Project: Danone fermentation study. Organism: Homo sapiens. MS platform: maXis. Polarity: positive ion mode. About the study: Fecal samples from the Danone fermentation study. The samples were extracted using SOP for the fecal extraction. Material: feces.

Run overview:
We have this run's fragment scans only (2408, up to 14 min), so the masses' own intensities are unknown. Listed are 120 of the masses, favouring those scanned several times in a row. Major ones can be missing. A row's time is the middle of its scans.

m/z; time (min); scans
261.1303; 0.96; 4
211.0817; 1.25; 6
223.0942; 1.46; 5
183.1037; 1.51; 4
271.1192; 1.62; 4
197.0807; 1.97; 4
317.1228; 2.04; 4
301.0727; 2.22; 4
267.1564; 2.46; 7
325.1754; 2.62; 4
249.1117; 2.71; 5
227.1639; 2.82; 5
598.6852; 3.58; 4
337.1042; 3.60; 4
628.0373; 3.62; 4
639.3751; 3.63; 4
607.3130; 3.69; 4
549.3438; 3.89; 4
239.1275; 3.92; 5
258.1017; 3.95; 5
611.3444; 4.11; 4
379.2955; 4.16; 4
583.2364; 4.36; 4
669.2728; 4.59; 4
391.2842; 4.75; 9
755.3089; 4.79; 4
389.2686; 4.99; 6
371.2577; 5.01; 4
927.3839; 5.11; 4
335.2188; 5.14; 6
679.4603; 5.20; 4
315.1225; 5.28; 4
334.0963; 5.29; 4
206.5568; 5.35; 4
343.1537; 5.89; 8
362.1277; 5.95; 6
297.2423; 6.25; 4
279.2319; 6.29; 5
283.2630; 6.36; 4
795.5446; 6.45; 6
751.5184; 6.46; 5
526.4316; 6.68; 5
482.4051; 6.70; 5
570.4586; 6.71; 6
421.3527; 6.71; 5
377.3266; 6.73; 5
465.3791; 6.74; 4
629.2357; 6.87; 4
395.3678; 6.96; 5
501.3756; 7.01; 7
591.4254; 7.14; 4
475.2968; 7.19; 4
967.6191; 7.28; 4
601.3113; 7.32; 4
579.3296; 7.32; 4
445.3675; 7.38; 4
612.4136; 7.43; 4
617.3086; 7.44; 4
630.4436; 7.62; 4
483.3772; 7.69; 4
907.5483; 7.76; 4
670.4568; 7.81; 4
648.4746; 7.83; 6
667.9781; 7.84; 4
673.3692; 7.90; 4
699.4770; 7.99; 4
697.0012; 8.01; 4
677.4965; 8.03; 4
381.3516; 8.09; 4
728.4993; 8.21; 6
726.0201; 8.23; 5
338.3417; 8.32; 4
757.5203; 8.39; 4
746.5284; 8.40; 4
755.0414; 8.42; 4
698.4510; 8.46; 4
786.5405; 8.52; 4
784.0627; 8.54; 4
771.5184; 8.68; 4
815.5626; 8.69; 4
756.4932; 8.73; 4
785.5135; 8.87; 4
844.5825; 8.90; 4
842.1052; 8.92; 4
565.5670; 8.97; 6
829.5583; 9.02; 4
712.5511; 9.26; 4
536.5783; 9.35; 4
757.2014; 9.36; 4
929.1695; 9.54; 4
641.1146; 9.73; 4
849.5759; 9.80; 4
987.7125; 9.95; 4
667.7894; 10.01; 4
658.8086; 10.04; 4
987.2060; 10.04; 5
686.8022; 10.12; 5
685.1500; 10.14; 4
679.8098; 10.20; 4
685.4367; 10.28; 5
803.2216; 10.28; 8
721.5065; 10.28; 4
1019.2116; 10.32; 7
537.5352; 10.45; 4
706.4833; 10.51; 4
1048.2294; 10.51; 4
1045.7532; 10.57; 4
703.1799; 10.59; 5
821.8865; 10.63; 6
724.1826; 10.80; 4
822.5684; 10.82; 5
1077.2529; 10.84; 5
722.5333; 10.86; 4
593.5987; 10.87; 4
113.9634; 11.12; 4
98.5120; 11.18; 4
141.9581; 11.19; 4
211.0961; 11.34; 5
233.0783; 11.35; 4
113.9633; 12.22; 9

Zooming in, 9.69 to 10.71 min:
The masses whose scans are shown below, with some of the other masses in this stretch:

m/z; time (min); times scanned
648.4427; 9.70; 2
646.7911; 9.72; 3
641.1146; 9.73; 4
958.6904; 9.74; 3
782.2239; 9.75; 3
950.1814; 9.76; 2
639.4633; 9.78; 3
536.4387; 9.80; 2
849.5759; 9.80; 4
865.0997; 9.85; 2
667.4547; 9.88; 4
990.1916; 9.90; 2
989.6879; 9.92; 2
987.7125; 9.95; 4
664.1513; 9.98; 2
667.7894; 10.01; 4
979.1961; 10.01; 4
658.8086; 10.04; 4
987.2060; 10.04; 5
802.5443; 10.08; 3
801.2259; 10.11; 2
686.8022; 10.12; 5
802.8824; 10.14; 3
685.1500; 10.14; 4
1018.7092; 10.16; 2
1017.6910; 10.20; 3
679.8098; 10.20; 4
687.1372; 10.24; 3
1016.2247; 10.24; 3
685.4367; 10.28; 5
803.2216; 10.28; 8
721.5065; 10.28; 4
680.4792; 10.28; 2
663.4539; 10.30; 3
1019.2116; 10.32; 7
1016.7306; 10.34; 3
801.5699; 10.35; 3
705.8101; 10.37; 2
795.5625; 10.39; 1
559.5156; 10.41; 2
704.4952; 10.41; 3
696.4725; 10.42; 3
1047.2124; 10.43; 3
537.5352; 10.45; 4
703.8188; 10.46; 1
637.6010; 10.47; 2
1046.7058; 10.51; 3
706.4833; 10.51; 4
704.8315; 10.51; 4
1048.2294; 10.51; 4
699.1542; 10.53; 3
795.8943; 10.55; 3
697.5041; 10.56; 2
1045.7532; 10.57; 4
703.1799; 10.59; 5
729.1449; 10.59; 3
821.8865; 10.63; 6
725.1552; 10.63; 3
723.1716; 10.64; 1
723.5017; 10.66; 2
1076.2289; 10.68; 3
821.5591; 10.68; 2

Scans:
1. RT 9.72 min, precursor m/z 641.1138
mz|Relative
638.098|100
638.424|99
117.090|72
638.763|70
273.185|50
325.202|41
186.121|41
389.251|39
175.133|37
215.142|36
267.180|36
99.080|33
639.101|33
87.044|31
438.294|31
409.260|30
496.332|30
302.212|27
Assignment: Ion formula probably C30H25O16+. A better scan would help confirm this. Some main peaks are unassigned, so the spectrum may be mixed.

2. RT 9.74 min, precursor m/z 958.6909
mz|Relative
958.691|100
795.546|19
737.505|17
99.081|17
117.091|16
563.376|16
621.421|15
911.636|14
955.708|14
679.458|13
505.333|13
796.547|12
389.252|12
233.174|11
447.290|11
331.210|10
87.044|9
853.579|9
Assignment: Low-mass fragments fit 117.091 C6H13O2+, 99.081 C6H11O+, 87.044 C4H7O2+. No formula scored well. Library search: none.

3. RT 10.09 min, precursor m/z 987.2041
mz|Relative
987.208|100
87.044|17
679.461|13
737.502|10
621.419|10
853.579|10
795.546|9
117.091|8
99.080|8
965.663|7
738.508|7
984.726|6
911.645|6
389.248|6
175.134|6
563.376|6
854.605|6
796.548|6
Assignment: Low-mass fragments fit 87.044 C4H7O2+. No formula scored well. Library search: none.

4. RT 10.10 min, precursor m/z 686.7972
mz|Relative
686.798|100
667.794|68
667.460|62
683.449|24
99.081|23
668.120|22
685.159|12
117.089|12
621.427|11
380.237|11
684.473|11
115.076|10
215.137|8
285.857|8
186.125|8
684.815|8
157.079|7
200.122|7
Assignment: Low-mass fragments fit 115.076 C6H11O2+, 99.081 C6H11O+. No formula scored well. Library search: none.

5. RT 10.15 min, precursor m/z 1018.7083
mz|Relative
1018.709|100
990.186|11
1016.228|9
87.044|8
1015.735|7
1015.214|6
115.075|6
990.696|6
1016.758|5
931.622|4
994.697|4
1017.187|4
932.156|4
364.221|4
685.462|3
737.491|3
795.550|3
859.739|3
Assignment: Low-mass fragments fit 87.044 C4H7O2+. No formula scored well. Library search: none.

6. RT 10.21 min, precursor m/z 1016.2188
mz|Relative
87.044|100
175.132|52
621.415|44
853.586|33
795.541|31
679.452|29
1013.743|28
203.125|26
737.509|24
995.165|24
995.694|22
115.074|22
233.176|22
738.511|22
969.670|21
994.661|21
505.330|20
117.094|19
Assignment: Low-mass fragments fit 87.044 C4H7O2+. No formula scored well. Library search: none.

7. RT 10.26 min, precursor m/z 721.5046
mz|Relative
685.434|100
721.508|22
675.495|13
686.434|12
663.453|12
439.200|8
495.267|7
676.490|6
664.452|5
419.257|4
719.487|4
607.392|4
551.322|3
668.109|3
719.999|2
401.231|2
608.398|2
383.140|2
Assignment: Ion formula probably C44H70N2O4P+. This ion alone may not settle the call. Some main peaks are unassigned, so the spectrum may be mixed.

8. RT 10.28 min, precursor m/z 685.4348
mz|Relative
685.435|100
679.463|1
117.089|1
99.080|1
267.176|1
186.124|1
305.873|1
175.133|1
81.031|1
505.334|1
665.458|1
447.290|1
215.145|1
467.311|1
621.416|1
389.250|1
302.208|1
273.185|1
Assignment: Ion formula probably C42H63NaO4P+. This ion alone may not settle the call.

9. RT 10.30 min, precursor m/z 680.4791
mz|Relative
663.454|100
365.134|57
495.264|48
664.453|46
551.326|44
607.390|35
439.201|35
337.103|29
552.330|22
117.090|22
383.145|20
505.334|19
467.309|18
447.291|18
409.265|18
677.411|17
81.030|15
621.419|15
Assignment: Ion formula probably C42H67NO4P+. A better scan would help confirm this.

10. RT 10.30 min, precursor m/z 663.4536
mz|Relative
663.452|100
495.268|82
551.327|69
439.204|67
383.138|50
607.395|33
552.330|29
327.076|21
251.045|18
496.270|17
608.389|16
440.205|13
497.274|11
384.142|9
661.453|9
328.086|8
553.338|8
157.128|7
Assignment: Composition C42H64O4P+; not identified further. A better scan would help confirm this.

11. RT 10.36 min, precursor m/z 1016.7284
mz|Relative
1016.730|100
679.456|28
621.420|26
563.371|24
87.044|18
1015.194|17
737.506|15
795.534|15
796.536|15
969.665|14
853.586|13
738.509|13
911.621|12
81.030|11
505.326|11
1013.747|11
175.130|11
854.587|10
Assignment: Low-mass fragments fit 87.044 C4H7O2+. No formula scored well. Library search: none.

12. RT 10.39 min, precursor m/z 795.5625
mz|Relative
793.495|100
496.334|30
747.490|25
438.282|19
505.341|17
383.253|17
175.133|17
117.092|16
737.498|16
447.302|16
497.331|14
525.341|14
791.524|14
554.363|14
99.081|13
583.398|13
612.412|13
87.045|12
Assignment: Low-mass fragments fit 117.092 C6H13O2+, 87.045 C4H7O2+. No formula scored well. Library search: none.

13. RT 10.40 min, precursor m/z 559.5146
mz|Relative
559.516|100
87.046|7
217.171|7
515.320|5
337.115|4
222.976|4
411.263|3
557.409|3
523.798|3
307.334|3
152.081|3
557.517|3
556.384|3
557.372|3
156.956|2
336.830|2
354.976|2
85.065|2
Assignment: Composition C34H68N2NaO2+; not identified further. This ion alone may not settle the call.

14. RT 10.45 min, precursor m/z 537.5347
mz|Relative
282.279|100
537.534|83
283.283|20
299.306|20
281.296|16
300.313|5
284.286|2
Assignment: Tentatively N-[2-(hexadecanoylamino)ethyl]hexadecanamide, CCCCCCCCCCCCCCCC(=O)NCCNC(=O)CCCCCCCCCCCCCCC or a related isomer (C34H68N2O2, [M+H]+). Estimated probability 0.68. Likely class: Fatty Acyls.
Peaks: 537.534 = C34H69N2O2+ precursor; 299.306 = C18H39N2O+; 282.279 = C18H36NO+; 281.296 = C18H37N2+

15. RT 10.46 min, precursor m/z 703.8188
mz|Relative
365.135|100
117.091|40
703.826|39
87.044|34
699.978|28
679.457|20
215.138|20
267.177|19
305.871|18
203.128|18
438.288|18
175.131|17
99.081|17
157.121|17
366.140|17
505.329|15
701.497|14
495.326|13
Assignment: Low-mass fragments fit 87.044 C4H7O2+. No formula scored well. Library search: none.

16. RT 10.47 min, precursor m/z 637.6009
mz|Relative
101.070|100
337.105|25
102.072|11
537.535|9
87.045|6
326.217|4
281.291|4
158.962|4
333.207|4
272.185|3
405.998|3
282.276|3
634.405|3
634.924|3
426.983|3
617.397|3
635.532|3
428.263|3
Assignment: Reads as inorganic or metal-containing ion. A better scan would help confirm this. Estimated probability 0.77.

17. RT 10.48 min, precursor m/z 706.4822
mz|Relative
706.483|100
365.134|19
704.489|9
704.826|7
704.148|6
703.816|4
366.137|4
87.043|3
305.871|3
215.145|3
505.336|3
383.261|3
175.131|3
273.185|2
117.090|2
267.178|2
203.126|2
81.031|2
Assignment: Low-mass fragments fit 87.043 C4H7O2+. No formula scored well. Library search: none.

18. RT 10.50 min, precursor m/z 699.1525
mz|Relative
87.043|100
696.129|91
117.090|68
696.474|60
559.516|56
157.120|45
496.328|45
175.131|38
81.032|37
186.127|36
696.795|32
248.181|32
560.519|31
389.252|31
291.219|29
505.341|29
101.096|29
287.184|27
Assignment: Low-mass fragments fit 101.096 C6H13O+, 87.043 C4H7O2+. No formula scored well. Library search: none.

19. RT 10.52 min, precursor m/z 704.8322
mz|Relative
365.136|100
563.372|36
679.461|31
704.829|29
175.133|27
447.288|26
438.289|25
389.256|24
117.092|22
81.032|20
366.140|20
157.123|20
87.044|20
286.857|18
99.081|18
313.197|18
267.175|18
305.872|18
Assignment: Low-mass fragments fit 99.081 C6H11O+, 87.044 C4H7O2+. No formula scored well. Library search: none.

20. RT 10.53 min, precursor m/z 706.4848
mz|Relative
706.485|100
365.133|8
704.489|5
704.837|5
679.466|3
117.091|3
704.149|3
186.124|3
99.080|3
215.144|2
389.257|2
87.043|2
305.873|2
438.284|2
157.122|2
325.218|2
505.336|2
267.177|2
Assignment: Low-mass fragments fit 157.122 C9H17O2+, 117.091 C6H13O2+, 99.080 C6H11O+, 87.043 C4H7O2+. No formula scored well. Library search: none.

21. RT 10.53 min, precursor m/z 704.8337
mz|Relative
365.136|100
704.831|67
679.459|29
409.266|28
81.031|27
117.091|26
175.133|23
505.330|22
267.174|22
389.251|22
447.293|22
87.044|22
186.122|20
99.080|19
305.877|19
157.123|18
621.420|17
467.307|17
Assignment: Low-mass fragments fit 99.080 C6H11O+, 87.044 C4H7O2+. No formula scored well. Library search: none.

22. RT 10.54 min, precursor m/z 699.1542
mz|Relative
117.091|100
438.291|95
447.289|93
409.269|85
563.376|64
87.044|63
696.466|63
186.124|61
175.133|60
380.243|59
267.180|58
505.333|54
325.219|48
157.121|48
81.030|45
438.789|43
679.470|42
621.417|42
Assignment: Low-mass fragments fit 87.044 C4H7O2+. No formula scored well. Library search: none.

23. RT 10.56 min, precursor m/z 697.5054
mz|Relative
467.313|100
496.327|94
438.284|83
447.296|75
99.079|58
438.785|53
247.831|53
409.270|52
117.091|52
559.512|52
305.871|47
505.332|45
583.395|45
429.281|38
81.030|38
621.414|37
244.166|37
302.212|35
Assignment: Low-mass fragments fit 117.091 C6H13O2+. No formula scored well. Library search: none.

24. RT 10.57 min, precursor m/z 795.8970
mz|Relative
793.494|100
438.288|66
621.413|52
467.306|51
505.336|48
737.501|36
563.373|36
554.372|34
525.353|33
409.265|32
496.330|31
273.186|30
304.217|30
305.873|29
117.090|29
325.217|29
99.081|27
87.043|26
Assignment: Low-mass fragments fit 99.081 C6H11O+. No formula scored well. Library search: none.

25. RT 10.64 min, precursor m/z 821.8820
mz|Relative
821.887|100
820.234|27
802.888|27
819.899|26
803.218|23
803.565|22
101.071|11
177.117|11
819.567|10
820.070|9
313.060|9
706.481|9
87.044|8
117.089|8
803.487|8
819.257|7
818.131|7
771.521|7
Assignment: Low-mass fragments fit 101.071 C4H9N2O+, 87.044 C4H7O2+. No formula scored well. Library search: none.

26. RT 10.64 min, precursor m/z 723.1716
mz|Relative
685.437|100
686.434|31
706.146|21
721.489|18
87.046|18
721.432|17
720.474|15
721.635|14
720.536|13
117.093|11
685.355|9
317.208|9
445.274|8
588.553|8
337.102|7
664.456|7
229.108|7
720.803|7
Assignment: Neutral losses: NH3 to 706.146. No formula scored well. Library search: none.

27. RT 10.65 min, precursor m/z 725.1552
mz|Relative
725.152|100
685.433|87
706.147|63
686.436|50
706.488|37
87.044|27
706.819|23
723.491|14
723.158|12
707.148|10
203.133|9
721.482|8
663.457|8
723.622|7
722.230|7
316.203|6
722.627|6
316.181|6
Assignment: Low-mass fragments fit 87.044 C4H7O2+. No formula scored well. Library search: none.

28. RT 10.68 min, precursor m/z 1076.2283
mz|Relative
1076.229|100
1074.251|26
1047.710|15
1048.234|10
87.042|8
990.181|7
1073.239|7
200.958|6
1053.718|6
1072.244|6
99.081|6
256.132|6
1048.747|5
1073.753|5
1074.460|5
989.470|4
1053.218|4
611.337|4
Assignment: Neutral losses: CO to 1048.234. No formula scored well. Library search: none.

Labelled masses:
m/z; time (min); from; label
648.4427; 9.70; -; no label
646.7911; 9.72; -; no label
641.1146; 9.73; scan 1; tentatively C30H25O16+ (the spectrum may be mixed)
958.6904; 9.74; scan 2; no label
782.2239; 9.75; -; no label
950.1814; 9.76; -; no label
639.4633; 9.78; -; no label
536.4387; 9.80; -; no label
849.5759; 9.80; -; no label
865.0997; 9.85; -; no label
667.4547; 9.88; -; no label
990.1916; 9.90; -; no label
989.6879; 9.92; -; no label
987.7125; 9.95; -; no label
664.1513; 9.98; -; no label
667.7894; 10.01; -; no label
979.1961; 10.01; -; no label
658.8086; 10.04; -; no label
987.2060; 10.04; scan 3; no label
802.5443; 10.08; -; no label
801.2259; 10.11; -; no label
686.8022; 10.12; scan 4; no label
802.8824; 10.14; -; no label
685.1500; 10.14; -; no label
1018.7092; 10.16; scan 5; no label
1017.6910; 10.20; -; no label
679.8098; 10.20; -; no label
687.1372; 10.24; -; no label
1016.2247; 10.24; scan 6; no label
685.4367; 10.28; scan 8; tentatively C42H63NaO4P+
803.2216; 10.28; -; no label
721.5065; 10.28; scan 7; tentatively C44H70N2O4P+ (the spectrum may be mixed)
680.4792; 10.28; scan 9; tentatively C42H67NO4P+
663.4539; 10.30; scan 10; probably C42H64O4P+
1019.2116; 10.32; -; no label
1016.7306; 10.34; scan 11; no label
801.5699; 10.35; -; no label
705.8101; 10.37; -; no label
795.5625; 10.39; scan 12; no label
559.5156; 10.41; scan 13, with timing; probably [M+Na]+ of the molecule that gives 537.5352 (tentatively N-[2-(hexadecanoylamino)ethyl]hexadecanamide or an isomer), usually a lab contaminant
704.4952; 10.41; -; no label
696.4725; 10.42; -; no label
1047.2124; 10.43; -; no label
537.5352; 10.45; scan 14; tentatively N-[2-(hexadecanoylamino)ethyl]hexadecanamide or an isomer, C34H68N2O2 [M+H]+, usually a lab contaminant
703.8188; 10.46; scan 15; no label
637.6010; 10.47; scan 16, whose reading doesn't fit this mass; no label
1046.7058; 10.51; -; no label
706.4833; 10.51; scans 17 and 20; no label
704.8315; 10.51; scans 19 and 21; no label
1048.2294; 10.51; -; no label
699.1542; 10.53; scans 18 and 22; no label
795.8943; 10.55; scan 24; no label
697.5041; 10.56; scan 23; no label
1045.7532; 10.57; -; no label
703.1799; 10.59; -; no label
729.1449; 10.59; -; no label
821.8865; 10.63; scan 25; no label
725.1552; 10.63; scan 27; no label
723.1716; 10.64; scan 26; no label
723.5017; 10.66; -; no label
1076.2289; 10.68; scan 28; no label
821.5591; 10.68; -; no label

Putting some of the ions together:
- At 10.45 min, 2 masses probably come from one molecule, tentatively N-[2-(hexadecanoylamino)ethyl]hexadecanamide or an isomer (C34H68N2O2), usually a lab contaminant: 537.5352 [M+H]+ and 559.5156 [M+Na]+.